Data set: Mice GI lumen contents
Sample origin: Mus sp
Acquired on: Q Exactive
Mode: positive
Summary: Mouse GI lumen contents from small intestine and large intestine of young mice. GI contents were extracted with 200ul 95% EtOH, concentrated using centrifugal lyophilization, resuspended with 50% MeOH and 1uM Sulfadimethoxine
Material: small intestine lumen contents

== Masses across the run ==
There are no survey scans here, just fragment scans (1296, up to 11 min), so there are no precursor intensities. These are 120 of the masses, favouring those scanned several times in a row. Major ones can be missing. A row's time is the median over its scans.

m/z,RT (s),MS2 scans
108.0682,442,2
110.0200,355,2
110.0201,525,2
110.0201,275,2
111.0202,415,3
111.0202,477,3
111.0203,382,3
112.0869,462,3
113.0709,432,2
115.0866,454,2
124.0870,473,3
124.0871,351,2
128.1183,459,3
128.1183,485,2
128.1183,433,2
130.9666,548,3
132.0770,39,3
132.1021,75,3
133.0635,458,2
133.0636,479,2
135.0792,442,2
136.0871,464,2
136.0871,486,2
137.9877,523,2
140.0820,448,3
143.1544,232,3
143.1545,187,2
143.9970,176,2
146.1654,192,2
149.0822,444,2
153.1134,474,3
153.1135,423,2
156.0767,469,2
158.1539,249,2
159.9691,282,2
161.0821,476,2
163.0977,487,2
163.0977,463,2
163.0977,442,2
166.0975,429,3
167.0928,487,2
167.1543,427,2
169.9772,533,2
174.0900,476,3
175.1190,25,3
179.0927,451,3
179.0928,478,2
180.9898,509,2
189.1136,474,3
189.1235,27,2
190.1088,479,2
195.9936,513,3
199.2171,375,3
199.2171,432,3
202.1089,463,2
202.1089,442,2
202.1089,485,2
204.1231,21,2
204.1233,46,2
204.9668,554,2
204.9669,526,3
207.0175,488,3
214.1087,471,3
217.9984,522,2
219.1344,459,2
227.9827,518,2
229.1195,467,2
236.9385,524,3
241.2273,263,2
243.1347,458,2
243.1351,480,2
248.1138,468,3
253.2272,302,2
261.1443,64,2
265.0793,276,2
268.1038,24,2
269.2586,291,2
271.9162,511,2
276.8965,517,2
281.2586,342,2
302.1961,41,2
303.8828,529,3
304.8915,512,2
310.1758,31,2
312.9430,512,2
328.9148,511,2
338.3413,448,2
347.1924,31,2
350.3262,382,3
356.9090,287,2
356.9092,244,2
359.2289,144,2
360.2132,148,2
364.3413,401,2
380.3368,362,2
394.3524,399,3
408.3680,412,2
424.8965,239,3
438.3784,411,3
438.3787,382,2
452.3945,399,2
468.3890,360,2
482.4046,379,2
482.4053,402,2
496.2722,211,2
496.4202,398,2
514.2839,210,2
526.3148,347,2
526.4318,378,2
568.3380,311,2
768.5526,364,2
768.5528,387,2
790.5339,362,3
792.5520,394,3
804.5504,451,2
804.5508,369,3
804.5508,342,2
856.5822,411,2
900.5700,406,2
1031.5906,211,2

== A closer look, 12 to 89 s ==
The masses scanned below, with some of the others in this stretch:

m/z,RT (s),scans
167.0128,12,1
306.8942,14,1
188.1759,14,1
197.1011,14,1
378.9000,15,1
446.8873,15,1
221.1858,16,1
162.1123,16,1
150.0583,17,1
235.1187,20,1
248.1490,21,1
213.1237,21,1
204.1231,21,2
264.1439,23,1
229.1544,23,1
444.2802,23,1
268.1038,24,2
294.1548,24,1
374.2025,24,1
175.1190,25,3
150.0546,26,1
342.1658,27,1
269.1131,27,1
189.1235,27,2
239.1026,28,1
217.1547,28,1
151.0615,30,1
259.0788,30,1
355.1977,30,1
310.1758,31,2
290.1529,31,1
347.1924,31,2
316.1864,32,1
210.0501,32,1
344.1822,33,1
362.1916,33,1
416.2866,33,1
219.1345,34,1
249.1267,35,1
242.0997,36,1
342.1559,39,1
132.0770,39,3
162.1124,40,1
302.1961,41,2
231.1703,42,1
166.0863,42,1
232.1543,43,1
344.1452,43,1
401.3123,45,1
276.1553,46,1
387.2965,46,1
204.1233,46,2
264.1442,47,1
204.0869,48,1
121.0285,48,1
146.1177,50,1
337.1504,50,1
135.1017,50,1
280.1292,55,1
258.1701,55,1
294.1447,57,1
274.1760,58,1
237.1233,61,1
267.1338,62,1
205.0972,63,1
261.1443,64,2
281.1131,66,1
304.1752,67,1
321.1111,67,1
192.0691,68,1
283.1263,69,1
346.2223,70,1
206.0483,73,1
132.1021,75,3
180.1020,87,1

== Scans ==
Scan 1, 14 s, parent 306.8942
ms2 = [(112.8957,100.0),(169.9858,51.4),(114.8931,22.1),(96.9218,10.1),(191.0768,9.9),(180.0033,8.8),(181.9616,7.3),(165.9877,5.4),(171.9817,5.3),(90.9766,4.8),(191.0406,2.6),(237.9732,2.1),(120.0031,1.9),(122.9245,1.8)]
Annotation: Reads as inorganic or metal-containing ion.

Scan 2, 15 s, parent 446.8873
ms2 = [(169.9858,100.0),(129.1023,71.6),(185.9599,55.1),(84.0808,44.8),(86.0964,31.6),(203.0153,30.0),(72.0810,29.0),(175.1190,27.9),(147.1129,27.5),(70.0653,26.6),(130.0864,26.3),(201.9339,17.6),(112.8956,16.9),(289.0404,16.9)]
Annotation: Reads as inorganic or metal-containing ion. A better scan would help confirm this.

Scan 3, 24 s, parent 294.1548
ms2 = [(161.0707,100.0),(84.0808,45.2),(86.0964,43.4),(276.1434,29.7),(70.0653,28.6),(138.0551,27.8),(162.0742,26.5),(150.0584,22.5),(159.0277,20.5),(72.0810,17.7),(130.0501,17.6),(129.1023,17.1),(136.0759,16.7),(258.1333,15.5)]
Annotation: Best ion formula, uncertain: C12H24NO7+.
Assigned peaks:
m/z 276.1434 C12H22NO6+ loss of H2O
m/z 258.1333 C12H20NO5+ loss of 2 H2O
m/z 138.0551 C7H8NO2+
m/z 136.0759 C8H10NO+
m/z 130.0501 C5H8NO3+ loss of C7H16O4
m/z 86.0964 C5H12N+
m/z 84.0808 C5H10N+
m/z 72.0810 C4H10N+
m/z 70.0653 C4H8N+

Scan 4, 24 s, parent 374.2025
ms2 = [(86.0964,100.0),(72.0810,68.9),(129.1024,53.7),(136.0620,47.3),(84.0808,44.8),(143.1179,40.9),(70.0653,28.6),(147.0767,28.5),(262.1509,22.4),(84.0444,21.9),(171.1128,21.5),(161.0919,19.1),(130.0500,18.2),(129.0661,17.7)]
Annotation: Best ion formula, uncertain: C15H28N5O6+. This spectrum alone may not be enough to confirm it.
Assigned peaks:
m/z 262.1509 C9H20N5O4+ loss of C6H8O2
m/z 171.1128 C8H15N2O2+
m/z 161.0919 C6H13N2O3+
m/z 147.0767 C5H11N2O3+
m/z 143.1179 C7H15N2O+
m/z 136.0620 C5H6N5+
m/z 130.0500 C5H8NO3+
m/z 129.1024 C6H13N2O+
m/z 129.0661 C5H9N2O2+
m/z 86.0964 C5H12N+
m/z 84.0808 C5H10N+
m/z 84.0444 C4H6NO+
m/z 72.0810 C4H10N+
m/z 70.0653 C4H8N+

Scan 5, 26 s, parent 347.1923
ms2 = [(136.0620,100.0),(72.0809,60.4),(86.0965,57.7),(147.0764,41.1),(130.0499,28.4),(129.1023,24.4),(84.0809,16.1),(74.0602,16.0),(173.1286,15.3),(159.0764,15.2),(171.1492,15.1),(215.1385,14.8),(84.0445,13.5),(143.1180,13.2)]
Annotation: Ion formula C14H27N4O6+; adduct and structure open.
Assigned peaks:
m/z 215.1385 C10H19N2O3+ loss of C4H8N2O3
m/z 173.1286 C8H17N2O2+ loss of C6H10N2O4
m/z 171.1492 C9H19N2O+ loss of C5H8N2O5
m/z 159.0764 C6H11N2O3+ loss of C8H16N2O3
m/z 147.0764 C5H11N2O3+
m/z 143.1180 C7H15N2O+
m/z 130.0499 C5H8NO3+
m/z 129.1023 C6H13N2O+
m/z 86.0965 C5H12N+
m/z 84.0809 C5H10N+
m/z 84.0445 C4H6NO+
m/z 74.0602 C3H8NO+
m/z 72.0809 C4H10N+

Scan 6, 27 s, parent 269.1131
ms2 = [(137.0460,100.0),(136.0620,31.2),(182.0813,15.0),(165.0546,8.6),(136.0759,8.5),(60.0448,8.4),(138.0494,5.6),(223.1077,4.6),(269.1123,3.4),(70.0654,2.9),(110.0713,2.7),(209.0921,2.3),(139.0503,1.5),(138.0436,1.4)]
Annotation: Best ion formula, uncertain: C12H17N2O5+.

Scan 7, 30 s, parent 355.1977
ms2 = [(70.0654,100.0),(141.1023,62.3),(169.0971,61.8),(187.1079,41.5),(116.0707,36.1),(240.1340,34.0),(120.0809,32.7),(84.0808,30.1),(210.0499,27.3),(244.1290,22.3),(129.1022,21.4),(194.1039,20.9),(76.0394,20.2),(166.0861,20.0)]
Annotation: [M+H]+ of C16H26N4O5; a weak lead is CC(N)C(=O)N1CCCC1C(=O)NC(C)C(=O)N1CCCC1C(=O)O or something close to it. Likely class: Polypeptides.
Assigned peaks:
m/z 244.1290 C10H18N3O4+ loss of C6H9NO
m/z 240.1340 C11H18N3O3+ loss of C5H9NO2
m/z 187.1079 C8H15N2O3+ loss of C8H12N2O2
m/z 169.0971 C8H13N2O2+ loss of C8H14N2O3
m/z 166.0861 C9H12NO2+ loss of C7H15N3O3
m/z 141.1023 C7H13N2O+
m/z 129.1022 C6H13N2O+
m/z 120.0809 C8H10N+
m/z 116.0707 C5H10NO2+
m/z 84.0808 C5H10N+
m/z 76.0394 C2H6NO2+
m/z 70.0654 C4H8N+

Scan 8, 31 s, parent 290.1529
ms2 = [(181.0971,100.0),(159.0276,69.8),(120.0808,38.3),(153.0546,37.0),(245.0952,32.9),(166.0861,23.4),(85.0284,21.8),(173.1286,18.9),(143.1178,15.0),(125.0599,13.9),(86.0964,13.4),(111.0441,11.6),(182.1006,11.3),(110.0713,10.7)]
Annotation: Mass differences fit C2H7N to 245.0952. Low-mass fragments fit 173.1286 C8H17N2O2+, 143.1178 C7H15N2O+, 125.0599 C7H9O2+, 120.0808 C8H10N+, 111.0441 C6H7O2+, 110.0713 C5H8N3+, 86.0964 C5H12N+, 85.0284 C4H5O2+. Often a marker: 120.0808 (phenylalanine immonium); isomers are possible.

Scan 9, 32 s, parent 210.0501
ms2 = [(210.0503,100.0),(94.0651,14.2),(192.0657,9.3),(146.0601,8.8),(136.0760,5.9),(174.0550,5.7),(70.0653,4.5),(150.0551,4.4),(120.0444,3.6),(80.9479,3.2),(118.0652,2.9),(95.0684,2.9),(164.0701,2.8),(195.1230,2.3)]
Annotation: Unknown.

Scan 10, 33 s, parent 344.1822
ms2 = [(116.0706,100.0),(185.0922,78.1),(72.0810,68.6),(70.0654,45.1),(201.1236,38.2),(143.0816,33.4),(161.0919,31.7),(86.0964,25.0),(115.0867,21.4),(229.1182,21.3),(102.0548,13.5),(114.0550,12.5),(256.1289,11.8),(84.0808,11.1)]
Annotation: [M+H]+ of C15H25N3O6; a weak lead is Glu-Val-Pro, CC(C)C(NC(=O)C(N)CCC(=O)O)C(=O)N1CCCC1C(=O)O or something close to it.
Assigned peaks:
m/z 256.1289 C11H18N3O4+ loss of C4H8O2
m/z 229.1182 C10H17N2O4+ loss of C5H9NO2
m/z 201.1236 C9H17N2O3+ loss of C6H9NO3
m/z 185.0922 C8H13N2O3+ loss of C7H13NO3
m/z 161.0919 C6H13N2O3+ loss of C9H13NO3
m/z 143.0816 C6H11N2O2+
m/z 116.0706 C5H10NO2+
m/z 115.0867 C5H11N2O+
m/z 114.0550 C5H8NO2+
m/z 102.0548 C4H8NO2+
m/z 86.0964 C5H12N+
m/z 84.0808 C5H10N+
m/z 72.0810 C4H10N+
m/z 70.0654 C4H8N+

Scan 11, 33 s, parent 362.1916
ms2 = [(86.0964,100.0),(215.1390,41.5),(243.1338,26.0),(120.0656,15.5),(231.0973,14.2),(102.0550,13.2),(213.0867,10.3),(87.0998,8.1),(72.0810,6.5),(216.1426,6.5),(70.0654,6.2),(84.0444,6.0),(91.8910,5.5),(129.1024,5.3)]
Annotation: Ion C15H28N3O7+, likely [M+H]+ of C15H27N3O7; structure open. Likely class: Polypeptides.
Candidates for C15H27N3O7 [M+H]+, with the chance of each:
Leu-Glu-Thr, CC(C)CC(N)C(=O)NC(CCC(=O)O)C(=O)NC(C(=O)O)C(C)O 0.09
Ile-Glu-Thr, CCC(C)C(N)C(=O)NC(CCC(=O)O)C(=O)NC(C(=O)O)C(C)O 0.05
Leu-Thr-Glu, CC(C)CC(N)C(=O)NC(C(=O)NC(CCC(=O)O)C(=O)O)C(C)O 0.04
not listed 0.82
Assigned peaks:
m/z 243.1338 C11H19N2O4+ loss of C4H9NO3
m/z 231.0973 C9H15N2O5+ loss of C6H13NO2
m/z 215.1390 C10H19N2O3+ loss of C5H9NO4
m/z 213.0867 C9H13N2O4+ loss of C6H15NO3
m/z 129.1024 C6H13N2O+
m/z 120.0656 C4H10NO3+
m/z 102.0550 C4H8NO2+
m/z 86.0964 C5H12N+
m/z 84.0444 C4H6NO+
m/z 72.0810 C4H10N+
m/z 70.0654 C4H8N+

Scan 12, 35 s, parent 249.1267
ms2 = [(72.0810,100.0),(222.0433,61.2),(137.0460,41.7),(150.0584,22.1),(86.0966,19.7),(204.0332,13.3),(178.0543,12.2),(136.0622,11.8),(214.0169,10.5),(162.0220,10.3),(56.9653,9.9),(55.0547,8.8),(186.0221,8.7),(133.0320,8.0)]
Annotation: Ion C10H21N2O3S+, likely [M+H]+ of C10H20N2O3S; structure open. Likely class: Carboxylic acids and derivatives.
Candidates for C10H20N2O3S [M+H]+, with the chance of each:
CSCCC(NC(=O)C(N)C(C)C)C(=O)O 0.29
not listed 0.71
Assigned peaks:
m/z 162.0220 C5H8NO3S+ loss of C5H13N
m/z 150.0584 C5H12NO2S+ loss of C5H9NO
m/z 136.0622 C7H8N2O+•
m/z 133.0320 C5H9O2S+ loss of C5H12N2O
m/z 86.0966 C5H12N+ loss of C5H9NO3S
m/z 72.0810 C4H10N+ loss of C6H11NO3S
m/z 55.0547 C4H7+ loss of C6H14N2O3S

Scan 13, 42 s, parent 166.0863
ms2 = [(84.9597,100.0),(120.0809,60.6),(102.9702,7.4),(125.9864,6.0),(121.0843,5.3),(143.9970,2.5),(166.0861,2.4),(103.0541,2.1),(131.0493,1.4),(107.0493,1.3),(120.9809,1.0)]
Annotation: Likely Phenylalanine, NC(Cc1ccccc1)C(=O)O (C9H11NO2, [M+H]+). Some main peaks are unassigned, so the spectrum may be mixed.

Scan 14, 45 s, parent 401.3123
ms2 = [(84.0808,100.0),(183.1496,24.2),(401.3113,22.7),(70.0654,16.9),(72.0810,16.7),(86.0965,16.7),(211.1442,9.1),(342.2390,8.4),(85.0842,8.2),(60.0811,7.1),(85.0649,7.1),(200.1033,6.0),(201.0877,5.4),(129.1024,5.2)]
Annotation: Best ion formula, uncertain: C20H41N4O4+.
Assigned peaks:
m/z 401.3113 C20H41N4O4+ precursor
m/z 342.2390 C17H32N3O4+ loss of C3H9N
m/z 211.1442 C11H19N2O2+ loss of C9H22N2O2
m/z 201.0877 C8H13N2O4+
m/z 200.1033 C8H14N3O3+
m/z 183.1496 C10H19N2O+
m/z 129.1024 C6H13N2O+
m/z 86.0965 C5H12N+
m/z 85.0649 C5H9O+
m/z 84.0808 C5H10N+
m/z 72.0810 C4H10N+
m/z 70.0654 C4H8N+
m/z 60.0811 C3H10N+

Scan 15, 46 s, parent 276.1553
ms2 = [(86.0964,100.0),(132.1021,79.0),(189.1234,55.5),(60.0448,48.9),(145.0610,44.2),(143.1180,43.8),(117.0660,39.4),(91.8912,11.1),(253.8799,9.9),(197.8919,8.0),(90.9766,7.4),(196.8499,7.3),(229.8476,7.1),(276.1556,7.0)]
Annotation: Ion C11H22N3O5+, likely [M+H]+ of C11H21N3O5; structure open. Likely class: Carboxylic acids and derivatives.
Candidates for C11H21N3O5 [M+H]+, with the chance of each:
Ser-Gly-Leu, CC(C)CC(NC(=O)CNC(=O)C(N)CO)C(=O)O 0.18
Ser-Gly-Ile, CCC(C)C(NC(=O)CNC(=O)C(N)CO)C(=O)O 0.05
not listed 0.77
Assigned peaks:
m/z 276.1556 C11H22N3O5+ precursor
m/z 189.1234 C8H17N2O3+ loss of C3H5NO2
m/z 145.0610 C5H9N2O3+ loss of C6H13NO2
m/z 143.1180 C7H15N2O+ loss of C4H7NO4
m/z 132.1021 C6H14NO2+ loss of C5H8N2O3
m/z 117.0660 C4H9N2O2+ loss of C7H13NO3
m/z 86.0964 C5H12N+ loss of C6H10N2O5
m/z 60.0448 C2H6NO+

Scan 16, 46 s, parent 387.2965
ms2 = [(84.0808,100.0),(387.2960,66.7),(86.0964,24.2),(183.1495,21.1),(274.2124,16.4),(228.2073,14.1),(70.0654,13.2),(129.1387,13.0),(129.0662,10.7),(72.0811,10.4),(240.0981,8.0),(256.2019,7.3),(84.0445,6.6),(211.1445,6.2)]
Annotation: Ion C19H39N4O4+, likely [M+H]+ of C19H38N4O4; structure open.
Assigned peaks:
m/z 387.2960 C19H39N4O4+ precursor
m/z 274.2124 C13H28N3O3+ loss of C6H11NO
m/z 256.2019 C13H26N3O2+ loss of C6H13NO2
m/z 228.2073 C12H26N3O+ loss of C7H13NO3
m/z 211.1445 C11H19N2O2+ loss of C8H20N2O2
m/z 183.1495 C10H19N2O+
m/z 129.1387 C7H17N2+
m/z 129.0662 C5H9N2O2+
m/z 86.0964 C5H12N+
m/z 84.0808 C5H10N+
m/z 84.0445 C4H6NO+
m/z 72.0811 C4H10N+
m/z 70.0654 C4H8N+

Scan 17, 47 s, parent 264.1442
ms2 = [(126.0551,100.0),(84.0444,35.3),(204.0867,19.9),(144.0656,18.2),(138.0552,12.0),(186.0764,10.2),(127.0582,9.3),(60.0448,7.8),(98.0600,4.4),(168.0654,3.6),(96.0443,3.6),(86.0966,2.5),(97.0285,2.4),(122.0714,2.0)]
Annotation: Ion C11H22NO6+, likely [M+H]+ of C11H21NO6; structure open. Likely class: Organooxygen compounds.
Candidates for C11H21NO6 [M+H]+, with the chance of each:
CC(=O)NC1C(OC(C)C)OC(CO)C(O)C1O 0.25
CCCOC1OC(CO)C(O)C(O)C1NC(C)=O 0.09
not listed 0.66
Assigned peaks:
m/z 204.0867 C8H14NO5+ loss of C3H8O
m/z 186.0764 C8H12NO4+
m/z 144.0656 C6H10NO3+ loss of C5H12O3
m/z 138.0552 C7H8NO2+
m/z 126.0551 C6H8NO2+
m/z 98.0600 C5H8NO+ loss of C6H14O5
m/z 84.0444 C4H6NO+ loss of C7H16O5
m/z 60.0448 C2H6NO+

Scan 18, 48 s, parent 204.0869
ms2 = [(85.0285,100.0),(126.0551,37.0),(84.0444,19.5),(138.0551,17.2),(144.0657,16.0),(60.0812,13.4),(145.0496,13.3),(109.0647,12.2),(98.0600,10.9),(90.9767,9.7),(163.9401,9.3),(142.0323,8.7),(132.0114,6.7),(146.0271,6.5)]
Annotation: Ion formula C8H14NO5+; adduct and structure open. May be an in-source fragment.
Assigned peaks:
m/z 145.0496 C6H9O4+ loss of C2H5NO
m/z 144.0657 C6H10NO3+ loss of C2H4O2
m/z 138.0551 C7H8NO2+
m/z 126.0551 C6H8NO2+ loss of C2H6O3
m/z 109.0647 C7H9O+ loss of CH5NO4
m/z 98.0600 C5H8NO+ loss of C3H6O4
m/z 85.0285 C4H5O2+ loss of C4H9NO3
m/z 84.0444 C4H6NO+ loss of C4H8O4
m/z 60.0812 C3H10N+ loss of C5H4O5

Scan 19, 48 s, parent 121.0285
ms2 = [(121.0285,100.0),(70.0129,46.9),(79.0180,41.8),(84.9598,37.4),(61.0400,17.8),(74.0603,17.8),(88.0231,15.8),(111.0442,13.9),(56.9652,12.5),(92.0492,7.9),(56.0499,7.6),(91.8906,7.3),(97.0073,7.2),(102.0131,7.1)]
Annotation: Ion formula C7H5O2+; adduct and structure open.

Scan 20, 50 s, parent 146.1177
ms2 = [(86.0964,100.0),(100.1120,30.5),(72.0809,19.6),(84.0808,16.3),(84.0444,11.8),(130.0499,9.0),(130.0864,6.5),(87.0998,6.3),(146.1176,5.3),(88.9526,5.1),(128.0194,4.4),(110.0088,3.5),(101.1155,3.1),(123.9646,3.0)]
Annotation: Ion formula C7H16NO2+; adduct and structure open. Likely class: Carboxylic acids and derivatives.
Assigned peaks:
m/z 146.1176 C7H16NO2+ precursor
m/z 130.0864 C6H12NO2+ loss of CH4
m/z 100.1120 C6H14N+ loss of CH2O2
m/z 86.0964 C5H12N+ loss of C2H4O2
m/z 84.0808 C5H10N+ loss of C2H6O2
m/z 84.0444 C4H6NO+
m/z 72.0809 C4H10N+ loss of C3H6O2

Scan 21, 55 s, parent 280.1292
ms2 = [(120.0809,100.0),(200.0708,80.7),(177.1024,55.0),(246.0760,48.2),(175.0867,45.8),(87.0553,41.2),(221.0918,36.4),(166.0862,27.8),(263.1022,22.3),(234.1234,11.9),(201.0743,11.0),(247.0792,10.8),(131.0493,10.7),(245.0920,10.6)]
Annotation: [M+H]+, C13H17N3O4, NC(=O)CC(N)C(=O)NC(Cc1ccccc1)C(=O)O, asparaginyl-phenylalanine [level 2].
Assigned peaks:
m/z 263.1022 C13H15N2O4+ loss of NH3
m/z 245.0920 C13H13N2O3+ loss of H2O + NH3
m/z 234.1234 C12H16N3O2+ loss of CH2O2
m/z 221.0918 C11H13N2O3+ loss of C2H5NO
m/z 200.0708 C12H10NO2+
m/z 177.1024 C10H13N2O+ loss of C3H5NO3
m/z 175.0867 C10H11N2O+ loss of C3H7NO3
m/z 166.0862 C9H12NO2+ loss of C4H6N2O2
m/z 131.0493 C9H7O+ loss of C4H11N3O3
m/z 120.0809 C8H10N+ phenylalanine immonium
m/z 87.0553 C3H7N2O+ loss of C10H11NO3

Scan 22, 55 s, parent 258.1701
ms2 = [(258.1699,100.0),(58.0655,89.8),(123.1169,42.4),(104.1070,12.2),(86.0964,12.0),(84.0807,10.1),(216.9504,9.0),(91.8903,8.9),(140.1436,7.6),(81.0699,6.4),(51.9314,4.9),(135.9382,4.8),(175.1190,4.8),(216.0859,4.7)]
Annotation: Ion C13H24NO4+, likely [M+H]+ of C13H23NO4; structure open.
Candidates for C13H23NO4 [M+H]+, with the chance of each:
4-oxo-4-(2,2,6,6-tetramethylpiperidin-4-yl)oxybutanoic acid, CC1(C)CC(OC(=O)CCC(=O)O)CC(C)(C)N1 0.39
COC(=O)CC(=O)OC1CC(C)(C)NC(C)(C)C1 0.07
not listed 0.54
Assigned peaks:
m/z 258.1699 C13H24NO4+ precursor
m/z 140.1436 C9H18N+ loss of C4H6O4
m/z 123.1169 C9H15+ loss of C4H9NO4
m/z 104.1070 C5H14NO+ loss of C8H10O3
m/z 86.0964 C5H12N+ loss of C8H12O4
m/z 84.0807 C5H10N+ loss of C8H14O4
m/z 81.0699 C6H9+ loss of C7H15NO4
m/z 58.0655 C3H8N+

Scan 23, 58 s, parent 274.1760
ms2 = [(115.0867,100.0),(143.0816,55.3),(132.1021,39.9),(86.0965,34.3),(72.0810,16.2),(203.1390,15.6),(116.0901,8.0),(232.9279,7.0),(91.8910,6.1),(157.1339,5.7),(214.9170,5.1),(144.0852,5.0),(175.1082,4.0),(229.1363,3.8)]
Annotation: Ion C12H24N3O4+, likely [M+H]+ of C12H23N3O4; structure open.
Candidates for C12H23N3O4 [M+H]+, with the chance of each:
Ala-Ala-Leu, CC(C)CC(NC(=O)C(C)NC(=O)C(C)N)C(=O)O 0.19
Ala-Ala-Ile, CCC(C)C(NC(=O)C(C)NC(=O)C(C)N)C(=O)O 0.14
not listed 0.67
Assigned peaks:
m/z 203.1390 C9H19N2O3+ loss of C3H5NO
m/z 157.1339 C8H17N2O+ loss of C4H7NO3
m/z 143.0816 C6H11N2O2+ loss of C6H13NO2
m/z 132.1021 C6H14NO2+ loss of C6H10N2O2
m/z 115.0867 C5H11N2O+ loss of C7H13NO3
m/z 86.0965 C5H12N+ loss of C7H12N2O4
m/z 72.0810 C4H10N+

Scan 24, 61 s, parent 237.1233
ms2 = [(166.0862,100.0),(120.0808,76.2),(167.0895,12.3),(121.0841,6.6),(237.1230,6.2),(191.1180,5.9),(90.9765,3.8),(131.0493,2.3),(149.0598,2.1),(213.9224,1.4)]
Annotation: Ion C12H17N2O3+, likely [M+H]+ of C12H16N2O3; structure open.
Candidates for C12H16N2O3 [M+H]+, with the chance of each:
Ala-phe, CC(N)C(=O)NC(Cc1ccccc1)C(=O)O 0.30
not listed 0.70
Assigned peaks:
m/z 237.1230 C12H17N2O3+ precursor
m/z 191.1180 C11H15N2O+ loss of CH2O2
m/z 166.0862 C9H12NO2+ loss of C3H5NO
m/z 120.0808 C8H10N+ loss of C4H7NO3

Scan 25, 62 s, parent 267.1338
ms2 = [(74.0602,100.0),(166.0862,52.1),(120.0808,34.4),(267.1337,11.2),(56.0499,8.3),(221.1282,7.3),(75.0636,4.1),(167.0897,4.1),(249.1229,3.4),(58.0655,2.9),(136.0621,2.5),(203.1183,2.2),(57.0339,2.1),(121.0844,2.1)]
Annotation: H-Thr-Phe-OH, C13H18N2O4, [M+H]+, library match (level 2). SMILES CC(O)C(N)C(=O)NC(Cc1ccccc1)C(=O)O No standard was run, so an isomer is possible. (Organic acids and derivatives > Carboxylic acids and derivatives).
Assigned peaks:
m/z 267.1337 C13H19N2O4+ precursor
m/z 249.1229 C13H17N2O3+ loss of H2O
m/z 221.1282 C12H17N2O2+ loss of CH2O2
m/z 203.1183 C12H15N2O+ loss of CH2O2 + H2O
m/z 166.0862 C9H12NO2+ loss of C4H7NO2
m/z 120.0808 C8H10N+ phenylalanine immonium
m/z 74.0602 C3H8NO+ loss of C10H11NO3
m/z 58.0655 C3H8N+
m/z 57.0339 C3H5O+
m/z 56.0499 C3H6N+

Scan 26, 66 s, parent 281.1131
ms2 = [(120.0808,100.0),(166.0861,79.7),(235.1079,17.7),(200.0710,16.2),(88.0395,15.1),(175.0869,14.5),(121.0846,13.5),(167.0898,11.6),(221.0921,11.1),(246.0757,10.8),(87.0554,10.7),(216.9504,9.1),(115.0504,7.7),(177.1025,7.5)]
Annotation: Level 3: C13H16N2O5 | [M+H]+ | Asp-Phe or isomer | NC(CC(=O)O)C(=O)NC(Cc1ccccc1)C(=O)O.
Assigned peaks:
m/z 246.0757 C13H12NO4+ loss of H2O + NH3
m/z 235.1079 C12H15N2O3+ loss of CH2O2
m/z 221.0921 C11H13N2O3+ loss of C2H4O2
m/z 200.0710 C12H10NO2+
m/z 175.0869 C10H11N2O+ loss of C3H6O4
m/z 166.0861 C9H12NO2+ loss of C4H5NO3
m/z 120.0808 C8H10N+ loss of C5H7NO5
m/z 88.0395 C3H6NO2+ loss of C10H11NO3

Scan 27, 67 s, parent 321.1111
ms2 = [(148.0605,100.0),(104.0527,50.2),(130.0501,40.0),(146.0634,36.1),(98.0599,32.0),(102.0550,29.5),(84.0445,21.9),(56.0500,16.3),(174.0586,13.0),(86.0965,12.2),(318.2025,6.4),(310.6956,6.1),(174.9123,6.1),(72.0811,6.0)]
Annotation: Ion C12H21N2O6S+, likely [M+H]+ of C12H20N2O6S; structure open. Likely class: Carboxylic acids and derivatives.
Candidates for C12H20N2O6S [M+H]+, with the chance of each:
CSCCC(NC(C)=O)C(=O)NC(CCC(=O)O)C(=O)O (in silico) 0.23
not listed 0.77
Assigned peaks:
m/z 174.0586 C7H12NO2S+ loss of C5H9NO4
m/z 148.0605 C5H10NO4+ loss of C7H11NO2S
m/z 146.0634 C6H12NOS+ loss of C6H9NO5
m/z 130.0501 C5H8NO3+ loss of C7H13NO3S
m/z 104.0527 C4H10NS+
m/z 102.0550 C4H8NO2+
m/z 98.0599 C5H8NO+
m/z 86.0965 C5H12N+
m/z 84.0445 C4H6NO+
m/z 72.0811 C4H10N+
m/z 56.0500 C3H6N+

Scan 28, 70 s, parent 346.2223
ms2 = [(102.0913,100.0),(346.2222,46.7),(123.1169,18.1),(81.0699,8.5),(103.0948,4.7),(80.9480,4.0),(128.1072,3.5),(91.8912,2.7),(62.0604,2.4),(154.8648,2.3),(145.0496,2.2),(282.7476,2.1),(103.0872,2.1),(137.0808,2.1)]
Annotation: Ion C17H32NO6+, likely [M+H]+ of C17H31NO6; structure open.
Candidates for C17H31NO6 [M+H]+, with the chance of each:
CC1(C)CC(OC(=O)CCC(=O)OCCO)CC(C)(C)N1CCO (in silico) 0.16
CC1(C)CC(OCCOC(=O)CCC(=O)O)CC(C)(C)N1CCO (in silico) 0.05
not listed 0.79
Assigned peaks:
m/z 346.2222 C17H32NO6+ precursor
m/z 123.1169 C9H15+
m/z 102.0913 C5H12NO+
m/z 81.0699 C6H9+

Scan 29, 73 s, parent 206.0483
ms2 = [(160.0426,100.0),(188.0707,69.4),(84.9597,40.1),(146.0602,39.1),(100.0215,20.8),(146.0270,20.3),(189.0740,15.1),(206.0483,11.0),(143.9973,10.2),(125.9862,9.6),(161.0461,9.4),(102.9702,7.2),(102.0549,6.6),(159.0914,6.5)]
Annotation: Best ion formula, uncertain: C7H12NO4S+. This spectrum alone may not be enough to confirm it. Some main peaks are unassigned, so the spectrum may be mixed.

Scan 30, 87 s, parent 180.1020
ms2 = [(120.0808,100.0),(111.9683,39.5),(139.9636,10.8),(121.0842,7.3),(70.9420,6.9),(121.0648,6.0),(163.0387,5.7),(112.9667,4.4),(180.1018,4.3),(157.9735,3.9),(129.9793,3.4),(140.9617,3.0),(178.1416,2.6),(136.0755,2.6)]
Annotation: [M+H]+ of C10H13NO2: Methyl l-phenylalaninate, COC(=O)C(N)Cc1ccccc1.
Candidates for C10H13NO2 [M+H]+, with the chance of each:
Methyl l-phenylalaninate, COC(=O)C(N)Cc1ccccc1 0.99
not listed 0.01
Assigned peaks:
m/z 180.1018 C10H14NO2+ precursor
m/z 121.0648 C8H9O+ loss of C2H5NO
m/z 120.0808 C8H10N+ phenylalanine immonium

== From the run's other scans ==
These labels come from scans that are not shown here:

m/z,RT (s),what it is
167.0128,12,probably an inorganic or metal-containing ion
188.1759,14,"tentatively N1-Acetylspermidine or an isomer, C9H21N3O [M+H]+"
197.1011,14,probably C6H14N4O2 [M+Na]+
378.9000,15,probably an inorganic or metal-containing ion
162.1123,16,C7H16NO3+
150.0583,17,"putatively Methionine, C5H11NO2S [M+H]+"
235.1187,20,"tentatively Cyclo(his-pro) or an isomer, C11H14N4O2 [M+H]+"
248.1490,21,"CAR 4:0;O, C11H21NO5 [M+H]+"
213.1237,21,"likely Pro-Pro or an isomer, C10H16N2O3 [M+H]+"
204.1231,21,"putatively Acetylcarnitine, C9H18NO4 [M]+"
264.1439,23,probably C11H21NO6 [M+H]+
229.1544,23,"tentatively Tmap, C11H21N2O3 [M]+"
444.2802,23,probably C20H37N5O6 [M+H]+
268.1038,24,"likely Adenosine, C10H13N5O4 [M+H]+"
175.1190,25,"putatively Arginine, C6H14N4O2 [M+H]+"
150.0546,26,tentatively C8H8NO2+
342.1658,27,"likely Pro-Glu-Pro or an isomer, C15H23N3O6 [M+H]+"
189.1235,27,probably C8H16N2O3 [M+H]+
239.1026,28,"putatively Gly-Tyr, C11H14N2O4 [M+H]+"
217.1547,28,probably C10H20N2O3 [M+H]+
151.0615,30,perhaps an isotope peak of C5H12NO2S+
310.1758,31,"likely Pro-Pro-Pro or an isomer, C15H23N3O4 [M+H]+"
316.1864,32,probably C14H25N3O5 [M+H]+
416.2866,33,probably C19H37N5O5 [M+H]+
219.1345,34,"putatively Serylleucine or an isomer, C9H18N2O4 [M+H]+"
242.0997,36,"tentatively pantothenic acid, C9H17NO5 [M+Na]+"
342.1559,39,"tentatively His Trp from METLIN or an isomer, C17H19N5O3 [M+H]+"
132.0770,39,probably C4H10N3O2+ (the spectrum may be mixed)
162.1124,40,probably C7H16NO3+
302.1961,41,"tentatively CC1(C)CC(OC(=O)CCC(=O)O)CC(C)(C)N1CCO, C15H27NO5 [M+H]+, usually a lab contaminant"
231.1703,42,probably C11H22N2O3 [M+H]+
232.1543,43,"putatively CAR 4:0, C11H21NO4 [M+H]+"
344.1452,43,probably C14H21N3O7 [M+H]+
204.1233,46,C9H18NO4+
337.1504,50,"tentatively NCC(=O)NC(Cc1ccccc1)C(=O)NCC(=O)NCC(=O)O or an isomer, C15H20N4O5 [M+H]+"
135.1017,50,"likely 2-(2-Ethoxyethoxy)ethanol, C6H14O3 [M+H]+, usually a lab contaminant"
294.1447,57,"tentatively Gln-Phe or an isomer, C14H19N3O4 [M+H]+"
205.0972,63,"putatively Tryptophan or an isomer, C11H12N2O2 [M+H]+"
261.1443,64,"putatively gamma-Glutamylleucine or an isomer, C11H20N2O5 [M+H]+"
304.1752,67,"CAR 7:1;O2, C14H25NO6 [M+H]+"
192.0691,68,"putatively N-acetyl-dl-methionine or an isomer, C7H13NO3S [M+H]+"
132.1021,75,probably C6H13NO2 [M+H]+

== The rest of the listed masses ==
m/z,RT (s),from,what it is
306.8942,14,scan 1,probably an inorganic or metal-containing ion
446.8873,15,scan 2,probably an inorganic or metal-containing ion
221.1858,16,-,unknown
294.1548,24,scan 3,tentatively C12H24NO7+
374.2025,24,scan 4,tentatively C15H28N5O6+
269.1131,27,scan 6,tentatively C12H17N2O5+
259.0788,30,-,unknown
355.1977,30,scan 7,"tentatively CC(N)C(=O)N1CCCC1C(=O)NC(C)C(=O)N1CCCC1C(=O)O or an isomer, C16H26N4O5 [M+H]+"
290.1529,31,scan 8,unknown
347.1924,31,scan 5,C14H27N4O6+
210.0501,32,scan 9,unknown
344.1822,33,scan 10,"tentatively Glu-Val-Pro or an isomer, C15H25N3O6 [M+H]+"
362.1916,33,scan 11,probably C15H27N3O7 [M+H]+
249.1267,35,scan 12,probably C10H20N2O3S [M+H]+
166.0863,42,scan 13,"likely Phenylalanine, C9H11NO2 [M+H]+ (the spectrum may be mixed)"
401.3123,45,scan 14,tentatively C20H41N4O4+
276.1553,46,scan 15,probably C11H21N3O5 [M+H]+
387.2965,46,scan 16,probably C19H38N4O4 [M+H]+
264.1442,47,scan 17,probably C11H21NO6 [M+H]+
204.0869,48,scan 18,C8H14NO5+
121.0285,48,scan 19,probably C7H5O2+
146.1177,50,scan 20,C7H16NO2+
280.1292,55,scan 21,"putatively asparaginyl-phenylalanine, C13H17N3O4 [M+H]+"
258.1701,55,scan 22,probably C13H23NO4 [M+H]+
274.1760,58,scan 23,probably C12H23N3O4 [M+H]+
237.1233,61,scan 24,probably C12H16N2O3 [M+H]+
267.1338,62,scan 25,"putatively H-Thr-Phe-OH, C13H18N2O4 [M+H]+"
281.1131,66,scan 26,"tentatively Asp-Phe or an isomer, C13H16N2O5 [M+H]+"
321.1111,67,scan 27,probably C12H20N2O6S [M+H]+
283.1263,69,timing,probably [M+Na]+ of the molecule that gives 261.1443 (putatively gamma-Glutamylleucine or an isomer)
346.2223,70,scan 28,probably C17H31NO6 [M+H]+
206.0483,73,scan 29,tentatively C7H12NO4S+ (the spectrum may be mixed)
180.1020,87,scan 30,"Methyl l-phenylalaninate, C10H13NO2 [M+H]+"

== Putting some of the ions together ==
- At 64 s, 2 masses probably come from one molecule, putatively gamma-Glutamylleucine or an isomer (C11H20N2O5): 261.1443 [M+H]+ and 283.1263 [M+Na]+.